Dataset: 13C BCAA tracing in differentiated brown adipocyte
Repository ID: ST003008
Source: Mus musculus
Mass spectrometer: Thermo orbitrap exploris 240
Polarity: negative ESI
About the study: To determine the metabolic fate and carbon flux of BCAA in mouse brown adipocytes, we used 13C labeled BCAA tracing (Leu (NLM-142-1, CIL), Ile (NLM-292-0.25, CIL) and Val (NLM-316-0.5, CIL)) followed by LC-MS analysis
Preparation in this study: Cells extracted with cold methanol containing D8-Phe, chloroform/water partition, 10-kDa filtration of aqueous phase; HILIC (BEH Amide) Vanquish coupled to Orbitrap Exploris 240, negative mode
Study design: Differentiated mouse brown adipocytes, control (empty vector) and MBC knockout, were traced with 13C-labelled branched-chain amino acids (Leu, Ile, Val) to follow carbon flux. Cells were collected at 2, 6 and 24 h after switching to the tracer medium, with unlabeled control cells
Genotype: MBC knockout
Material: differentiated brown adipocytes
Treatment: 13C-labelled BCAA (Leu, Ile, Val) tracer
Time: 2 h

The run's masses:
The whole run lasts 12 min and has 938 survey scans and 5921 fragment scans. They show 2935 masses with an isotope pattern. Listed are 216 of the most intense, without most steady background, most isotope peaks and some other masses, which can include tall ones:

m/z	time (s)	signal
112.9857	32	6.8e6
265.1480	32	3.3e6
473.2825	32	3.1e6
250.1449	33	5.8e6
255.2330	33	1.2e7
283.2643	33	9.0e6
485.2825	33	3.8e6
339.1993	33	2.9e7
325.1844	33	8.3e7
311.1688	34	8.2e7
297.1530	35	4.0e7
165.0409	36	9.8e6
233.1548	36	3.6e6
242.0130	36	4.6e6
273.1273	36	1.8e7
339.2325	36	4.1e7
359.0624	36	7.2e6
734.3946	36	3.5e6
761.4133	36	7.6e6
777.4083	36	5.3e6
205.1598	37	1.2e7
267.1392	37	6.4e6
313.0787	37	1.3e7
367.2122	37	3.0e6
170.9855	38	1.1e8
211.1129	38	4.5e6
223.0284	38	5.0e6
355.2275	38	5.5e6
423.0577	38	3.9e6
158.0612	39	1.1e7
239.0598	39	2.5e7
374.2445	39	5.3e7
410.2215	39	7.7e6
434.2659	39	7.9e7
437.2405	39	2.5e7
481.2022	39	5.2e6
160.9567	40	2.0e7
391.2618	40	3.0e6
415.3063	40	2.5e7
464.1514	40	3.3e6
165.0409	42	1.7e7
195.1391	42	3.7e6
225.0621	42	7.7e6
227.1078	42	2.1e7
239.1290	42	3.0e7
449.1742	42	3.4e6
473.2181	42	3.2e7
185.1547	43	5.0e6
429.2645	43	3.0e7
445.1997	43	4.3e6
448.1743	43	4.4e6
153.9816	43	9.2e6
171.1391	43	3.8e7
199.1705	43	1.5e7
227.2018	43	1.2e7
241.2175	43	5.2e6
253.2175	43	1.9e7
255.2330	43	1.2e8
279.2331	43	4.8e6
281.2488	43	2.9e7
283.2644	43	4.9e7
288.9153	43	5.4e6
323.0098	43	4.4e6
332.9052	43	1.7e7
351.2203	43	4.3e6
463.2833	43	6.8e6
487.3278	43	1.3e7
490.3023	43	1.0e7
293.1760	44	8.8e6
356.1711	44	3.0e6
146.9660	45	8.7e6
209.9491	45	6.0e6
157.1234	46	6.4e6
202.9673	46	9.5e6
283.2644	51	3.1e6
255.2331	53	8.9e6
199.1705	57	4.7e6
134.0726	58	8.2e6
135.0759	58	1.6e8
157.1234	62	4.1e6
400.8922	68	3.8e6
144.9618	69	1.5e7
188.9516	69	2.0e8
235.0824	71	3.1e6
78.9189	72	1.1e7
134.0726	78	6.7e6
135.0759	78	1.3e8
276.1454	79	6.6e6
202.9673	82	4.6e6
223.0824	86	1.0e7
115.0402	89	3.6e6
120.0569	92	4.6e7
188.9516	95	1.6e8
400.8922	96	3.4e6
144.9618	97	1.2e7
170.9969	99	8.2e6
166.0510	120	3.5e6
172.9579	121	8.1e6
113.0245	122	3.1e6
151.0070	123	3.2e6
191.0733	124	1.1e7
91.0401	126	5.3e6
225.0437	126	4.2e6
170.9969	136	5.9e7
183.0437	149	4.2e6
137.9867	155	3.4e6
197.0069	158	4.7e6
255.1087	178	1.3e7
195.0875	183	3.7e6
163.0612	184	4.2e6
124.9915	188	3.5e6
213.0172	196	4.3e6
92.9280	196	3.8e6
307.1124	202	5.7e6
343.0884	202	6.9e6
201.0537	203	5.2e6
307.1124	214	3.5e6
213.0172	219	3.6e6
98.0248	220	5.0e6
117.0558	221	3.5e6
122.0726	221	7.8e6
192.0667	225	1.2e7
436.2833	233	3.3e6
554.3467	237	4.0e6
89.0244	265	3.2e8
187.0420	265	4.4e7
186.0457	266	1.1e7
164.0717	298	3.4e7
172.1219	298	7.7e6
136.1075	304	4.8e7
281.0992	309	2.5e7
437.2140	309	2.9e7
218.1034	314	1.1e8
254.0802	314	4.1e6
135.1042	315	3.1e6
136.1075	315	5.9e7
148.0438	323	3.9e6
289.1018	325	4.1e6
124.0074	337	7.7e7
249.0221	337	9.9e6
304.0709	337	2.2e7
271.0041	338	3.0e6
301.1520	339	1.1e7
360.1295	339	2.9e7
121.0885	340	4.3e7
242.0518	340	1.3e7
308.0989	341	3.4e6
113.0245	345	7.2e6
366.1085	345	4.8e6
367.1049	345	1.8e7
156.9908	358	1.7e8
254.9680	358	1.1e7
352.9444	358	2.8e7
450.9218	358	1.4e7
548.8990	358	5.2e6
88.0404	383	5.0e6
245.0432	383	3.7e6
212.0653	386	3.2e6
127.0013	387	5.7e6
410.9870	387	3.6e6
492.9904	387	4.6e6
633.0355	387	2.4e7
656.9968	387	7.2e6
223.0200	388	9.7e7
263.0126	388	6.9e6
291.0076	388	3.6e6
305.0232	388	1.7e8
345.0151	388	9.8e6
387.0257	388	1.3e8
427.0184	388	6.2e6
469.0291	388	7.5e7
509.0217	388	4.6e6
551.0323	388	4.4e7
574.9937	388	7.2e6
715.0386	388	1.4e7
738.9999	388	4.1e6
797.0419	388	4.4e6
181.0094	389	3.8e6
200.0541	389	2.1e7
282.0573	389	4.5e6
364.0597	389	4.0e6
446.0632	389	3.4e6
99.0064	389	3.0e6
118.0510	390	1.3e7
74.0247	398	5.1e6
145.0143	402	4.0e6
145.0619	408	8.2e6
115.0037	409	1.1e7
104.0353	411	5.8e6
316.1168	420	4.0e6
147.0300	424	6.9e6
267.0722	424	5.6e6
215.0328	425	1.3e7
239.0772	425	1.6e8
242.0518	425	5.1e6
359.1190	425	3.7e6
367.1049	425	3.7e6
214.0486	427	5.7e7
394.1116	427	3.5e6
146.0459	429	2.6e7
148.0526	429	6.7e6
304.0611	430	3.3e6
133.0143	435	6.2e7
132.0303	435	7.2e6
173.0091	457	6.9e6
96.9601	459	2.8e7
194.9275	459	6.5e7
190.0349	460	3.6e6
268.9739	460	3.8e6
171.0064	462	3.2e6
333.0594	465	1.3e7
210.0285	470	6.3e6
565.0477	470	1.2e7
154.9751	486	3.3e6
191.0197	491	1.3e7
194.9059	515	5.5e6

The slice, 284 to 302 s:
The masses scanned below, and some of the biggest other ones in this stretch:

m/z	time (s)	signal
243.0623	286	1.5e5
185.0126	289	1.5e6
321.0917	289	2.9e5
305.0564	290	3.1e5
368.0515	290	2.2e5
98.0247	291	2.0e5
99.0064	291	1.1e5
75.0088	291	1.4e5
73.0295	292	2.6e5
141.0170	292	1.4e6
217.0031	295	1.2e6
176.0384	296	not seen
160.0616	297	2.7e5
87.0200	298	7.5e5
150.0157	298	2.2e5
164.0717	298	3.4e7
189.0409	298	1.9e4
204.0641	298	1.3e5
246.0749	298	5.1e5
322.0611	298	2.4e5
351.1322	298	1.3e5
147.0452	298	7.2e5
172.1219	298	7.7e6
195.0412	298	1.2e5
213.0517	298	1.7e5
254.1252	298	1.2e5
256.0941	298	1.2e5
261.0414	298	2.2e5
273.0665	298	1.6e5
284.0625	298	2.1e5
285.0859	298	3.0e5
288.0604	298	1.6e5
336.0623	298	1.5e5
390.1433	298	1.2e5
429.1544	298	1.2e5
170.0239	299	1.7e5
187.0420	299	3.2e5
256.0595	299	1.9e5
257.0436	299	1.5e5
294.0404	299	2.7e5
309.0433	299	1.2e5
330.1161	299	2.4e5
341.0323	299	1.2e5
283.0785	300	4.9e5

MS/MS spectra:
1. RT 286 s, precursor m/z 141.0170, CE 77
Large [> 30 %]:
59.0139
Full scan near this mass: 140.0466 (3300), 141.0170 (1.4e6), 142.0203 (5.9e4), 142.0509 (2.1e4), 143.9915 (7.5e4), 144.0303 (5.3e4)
Likely formula C4H8O4 ([M+Na-2H]-, ion C4H6NaO4-). This ion alone may not settle the call. Confidence 0.91.
Peaks:
- 59.0139 C2H3O2- loss of C2H3NaO2

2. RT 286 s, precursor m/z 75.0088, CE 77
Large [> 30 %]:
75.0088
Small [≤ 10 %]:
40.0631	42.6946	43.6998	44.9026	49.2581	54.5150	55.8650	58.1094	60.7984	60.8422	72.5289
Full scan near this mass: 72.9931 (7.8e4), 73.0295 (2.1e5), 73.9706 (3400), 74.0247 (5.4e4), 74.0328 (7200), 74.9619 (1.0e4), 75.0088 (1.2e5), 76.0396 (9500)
The ion is C2H3O3-. A better scan would help confirm this.

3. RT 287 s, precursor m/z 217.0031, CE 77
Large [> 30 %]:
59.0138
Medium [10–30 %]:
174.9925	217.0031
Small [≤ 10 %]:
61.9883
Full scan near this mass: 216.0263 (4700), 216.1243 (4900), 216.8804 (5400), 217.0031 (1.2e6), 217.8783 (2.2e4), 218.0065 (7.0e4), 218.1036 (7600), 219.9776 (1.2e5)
Losses from the precursor: C2H2O to 174.9925. Small ions: 59.0138 C2H3O2-. Formula candidates: C4H11O6P2- 0.11. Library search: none.

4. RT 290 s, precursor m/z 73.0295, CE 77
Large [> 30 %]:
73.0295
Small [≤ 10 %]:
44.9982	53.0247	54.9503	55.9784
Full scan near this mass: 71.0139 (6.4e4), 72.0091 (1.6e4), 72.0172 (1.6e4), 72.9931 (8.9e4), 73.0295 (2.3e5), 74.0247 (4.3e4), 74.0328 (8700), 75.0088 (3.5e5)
The ion is C3H5O2-. Confidence 0.93.
Structure candidates for C3H6O2 [M-H]-, most likely first:
- propionate, CCC(=O)O, p=0.28
- none of these, p=0.72
Peaks:
- 73.0295 C3H5O2- precursor
- 44.9982 CHO2- loss of C2H4

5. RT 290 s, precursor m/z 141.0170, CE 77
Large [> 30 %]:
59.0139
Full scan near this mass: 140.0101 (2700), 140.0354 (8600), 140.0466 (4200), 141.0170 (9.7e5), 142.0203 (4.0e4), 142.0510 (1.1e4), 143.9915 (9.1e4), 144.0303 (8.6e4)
Likely formula C4H8O4 ([M+Na-2H]-, ion C4H6NaO4-). This ion alone may not settle the call. Confidence 0.93.
Peaks:
- 59.0139 C2H3O2- loss of C2H3NaO2

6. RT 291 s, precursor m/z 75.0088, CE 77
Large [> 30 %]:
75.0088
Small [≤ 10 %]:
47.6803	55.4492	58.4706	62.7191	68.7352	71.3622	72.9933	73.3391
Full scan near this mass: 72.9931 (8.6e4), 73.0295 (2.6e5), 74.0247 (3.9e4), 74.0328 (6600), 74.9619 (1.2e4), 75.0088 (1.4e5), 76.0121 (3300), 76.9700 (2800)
The ion is C2H3O3-. A better scan would help confirm this.

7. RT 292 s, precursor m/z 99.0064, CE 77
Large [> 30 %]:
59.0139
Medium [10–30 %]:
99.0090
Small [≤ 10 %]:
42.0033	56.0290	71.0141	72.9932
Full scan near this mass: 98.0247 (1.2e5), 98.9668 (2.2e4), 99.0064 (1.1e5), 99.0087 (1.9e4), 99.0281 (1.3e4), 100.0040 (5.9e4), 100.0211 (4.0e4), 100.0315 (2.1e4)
Small ions: 59.0139 C2H3O2-. Formula: undetermined. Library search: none.

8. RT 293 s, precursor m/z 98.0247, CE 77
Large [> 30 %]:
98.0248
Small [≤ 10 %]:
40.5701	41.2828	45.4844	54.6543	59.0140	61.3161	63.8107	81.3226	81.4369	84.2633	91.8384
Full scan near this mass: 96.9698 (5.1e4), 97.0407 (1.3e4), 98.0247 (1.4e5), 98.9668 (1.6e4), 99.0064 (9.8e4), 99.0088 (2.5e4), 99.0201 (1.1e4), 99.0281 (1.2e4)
The ion is C4H4NO2-. A better scan would help confirm this.

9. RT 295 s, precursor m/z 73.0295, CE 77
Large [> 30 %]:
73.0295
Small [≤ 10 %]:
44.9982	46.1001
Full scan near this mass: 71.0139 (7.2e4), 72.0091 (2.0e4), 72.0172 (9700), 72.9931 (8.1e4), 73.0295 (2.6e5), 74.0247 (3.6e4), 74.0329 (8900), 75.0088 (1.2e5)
The ion is C3H5O2-. A better scan would help confirm this. Confidence 0.98.
Structure candidates for C3H6O2 [M-H]-, most likely first:
- Hydroxyacetone, CC(=O)CO, p=0.09
- Methyl acetate, COC(C)=O, p=0.03
- none of these, p=0.88
Peaks:
- 73.0295 C3H5O2- precursor
- 44.9982 CHO2- loss of C2H4

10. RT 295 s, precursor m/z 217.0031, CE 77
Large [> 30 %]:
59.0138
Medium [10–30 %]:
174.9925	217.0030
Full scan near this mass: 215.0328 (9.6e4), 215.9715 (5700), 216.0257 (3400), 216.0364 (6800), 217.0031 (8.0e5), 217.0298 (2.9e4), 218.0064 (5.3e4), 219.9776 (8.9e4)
Losses from the precursor: C2H2O to 174.9925. Small ions: 59.0138 C2H3O2-. Formula candidates: C4H11O6P2- 0.09. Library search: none.

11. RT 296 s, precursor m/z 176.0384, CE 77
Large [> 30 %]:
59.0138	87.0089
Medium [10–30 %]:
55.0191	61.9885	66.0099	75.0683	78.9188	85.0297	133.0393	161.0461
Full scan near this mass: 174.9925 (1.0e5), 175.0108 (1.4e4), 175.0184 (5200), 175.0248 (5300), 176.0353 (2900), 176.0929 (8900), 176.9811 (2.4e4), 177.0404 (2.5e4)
Formula candidates: C6H10NO3S- 0.70. Assuming C6H10NO3S-: fragment formulas: 87.0089 C3H3O3-, 85.0297 C4H5O2-, 59.0138 C2H3O2-, 55.0191 C3H3O-. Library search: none.

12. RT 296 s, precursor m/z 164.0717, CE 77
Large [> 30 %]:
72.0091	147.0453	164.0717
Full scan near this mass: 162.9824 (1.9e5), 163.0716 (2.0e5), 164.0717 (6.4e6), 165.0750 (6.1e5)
The ion is C9H10NO2-. Confidence 1.00. Class: Carboxylic acids and derivatives.
Peaks:
- 164.0717 C9H10NO2- precursor
- 147.0453 C9H7O2- loss of NH3
- 72.0091 C2H2NO2- loss of C7H8

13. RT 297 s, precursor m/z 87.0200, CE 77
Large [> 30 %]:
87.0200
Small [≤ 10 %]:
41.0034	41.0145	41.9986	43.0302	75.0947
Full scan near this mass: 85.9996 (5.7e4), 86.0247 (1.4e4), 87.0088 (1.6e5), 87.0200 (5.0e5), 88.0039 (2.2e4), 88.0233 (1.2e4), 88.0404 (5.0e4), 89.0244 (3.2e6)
The ion is C2H3N2O2-. Confidence 1.00.
Peaks:
- 87.0200 C2H3N2O2- precursor
- 41.9986 CNO- loss of CH3NO

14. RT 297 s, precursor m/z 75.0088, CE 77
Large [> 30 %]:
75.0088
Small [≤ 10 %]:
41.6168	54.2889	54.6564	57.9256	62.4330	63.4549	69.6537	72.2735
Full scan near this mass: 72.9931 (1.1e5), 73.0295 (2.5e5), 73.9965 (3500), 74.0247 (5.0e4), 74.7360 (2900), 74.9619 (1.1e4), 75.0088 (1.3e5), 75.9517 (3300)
The ion is C2H3O3-. A better scan would help confirm this.

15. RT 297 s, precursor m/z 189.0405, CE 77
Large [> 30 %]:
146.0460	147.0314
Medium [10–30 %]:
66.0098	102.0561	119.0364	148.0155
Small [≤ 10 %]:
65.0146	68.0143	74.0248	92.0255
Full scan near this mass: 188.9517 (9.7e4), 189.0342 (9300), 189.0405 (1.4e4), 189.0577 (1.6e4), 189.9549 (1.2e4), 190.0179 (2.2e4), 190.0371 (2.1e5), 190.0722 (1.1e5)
Tentative composition C7H9O6-. The spectrum may be mixed.

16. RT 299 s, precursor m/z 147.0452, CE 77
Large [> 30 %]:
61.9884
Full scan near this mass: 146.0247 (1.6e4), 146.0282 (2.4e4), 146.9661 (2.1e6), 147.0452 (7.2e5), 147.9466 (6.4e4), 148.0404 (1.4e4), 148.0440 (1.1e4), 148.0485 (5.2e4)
Appears at about the same time as scan 12, whose fragments include this mass, so it may be a piece formed before the scan. From this scan alone: Tentative composition C9H7O2-. Much of the strong signal is not assigned to this ion. The spectrum may be mixed.

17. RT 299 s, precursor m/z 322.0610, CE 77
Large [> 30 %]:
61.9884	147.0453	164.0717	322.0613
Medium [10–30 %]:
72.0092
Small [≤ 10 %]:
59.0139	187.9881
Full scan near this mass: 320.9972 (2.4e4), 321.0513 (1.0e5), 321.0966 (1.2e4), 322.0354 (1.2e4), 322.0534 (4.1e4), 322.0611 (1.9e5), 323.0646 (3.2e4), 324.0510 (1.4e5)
Small ions: 72.0092 C2H2NO2-, 59.0139 C2H3O2-. Formula candidates: C13H18Cl2NO4- 0.14; C12H18ClNO5P- 0.09. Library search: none.

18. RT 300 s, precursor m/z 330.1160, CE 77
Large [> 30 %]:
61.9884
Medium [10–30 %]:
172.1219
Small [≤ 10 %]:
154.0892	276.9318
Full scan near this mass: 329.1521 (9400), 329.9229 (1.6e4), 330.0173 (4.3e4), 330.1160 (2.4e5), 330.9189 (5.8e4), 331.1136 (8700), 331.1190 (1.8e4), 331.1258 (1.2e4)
Formula candidates: C18H20NO3S- 0.10. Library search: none.

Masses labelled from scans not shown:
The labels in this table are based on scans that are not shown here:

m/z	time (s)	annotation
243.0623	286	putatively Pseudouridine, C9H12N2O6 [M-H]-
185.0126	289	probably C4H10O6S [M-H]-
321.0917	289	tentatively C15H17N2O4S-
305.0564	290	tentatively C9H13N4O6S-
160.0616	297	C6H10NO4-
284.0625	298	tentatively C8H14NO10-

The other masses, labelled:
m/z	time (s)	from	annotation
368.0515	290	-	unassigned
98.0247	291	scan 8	probably C4H4NO2-
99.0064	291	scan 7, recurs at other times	unassigned (perhaps background, or a peak's tail)
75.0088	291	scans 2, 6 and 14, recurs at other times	probably C2H3O3- (perhaps background, or a peak's tail)
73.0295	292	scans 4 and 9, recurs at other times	C3H5O2- (perhaps background, or a peak's tail)
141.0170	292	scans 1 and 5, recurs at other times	probably C4H8O4 [M+Na-2H]- (perhaps background, or a peak's tail)
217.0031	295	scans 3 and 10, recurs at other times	unassigned (perhaps background, or a peak's tail)
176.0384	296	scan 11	unassigned
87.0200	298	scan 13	C2H3N2O2-
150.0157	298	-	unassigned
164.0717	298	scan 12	C9H10NO2-, which with 246.0749, 351.1322 and 147.0452 fits [M-H]- of C9H11NO2
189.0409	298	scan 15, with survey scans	probably an isotope peak of 187.0420, and not the ion that its scan alone suggests
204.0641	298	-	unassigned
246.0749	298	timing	probably [M-H+CH3COONa]- of the molecule that gives 164.0717 (C9H11NO2)
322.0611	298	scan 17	unassigned
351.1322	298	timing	probably [2M+Na-2H]- of the molecule that gives 164.0717 (C9H11NO2)
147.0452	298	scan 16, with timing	C9H7O2-, probably an in-source fragment of the molecule that gives 164.0717 (C9H11NO2)
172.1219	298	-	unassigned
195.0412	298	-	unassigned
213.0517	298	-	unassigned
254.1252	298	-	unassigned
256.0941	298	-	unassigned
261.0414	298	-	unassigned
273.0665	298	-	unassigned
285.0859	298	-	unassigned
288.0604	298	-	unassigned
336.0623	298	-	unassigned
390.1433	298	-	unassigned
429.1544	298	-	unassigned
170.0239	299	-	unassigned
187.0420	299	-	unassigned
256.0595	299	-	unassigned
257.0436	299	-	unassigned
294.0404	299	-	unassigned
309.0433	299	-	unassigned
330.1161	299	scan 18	unassigned
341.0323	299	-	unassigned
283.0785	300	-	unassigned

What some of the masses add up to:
- At 298 s, 4 masses probably come from one molecule, C9H11NO2: 164.0717 [M-H]-, 246.0749 [M-H+CH3COONa]-, 351.1322 [2M+Na-2H]- and 147.0452 fragment.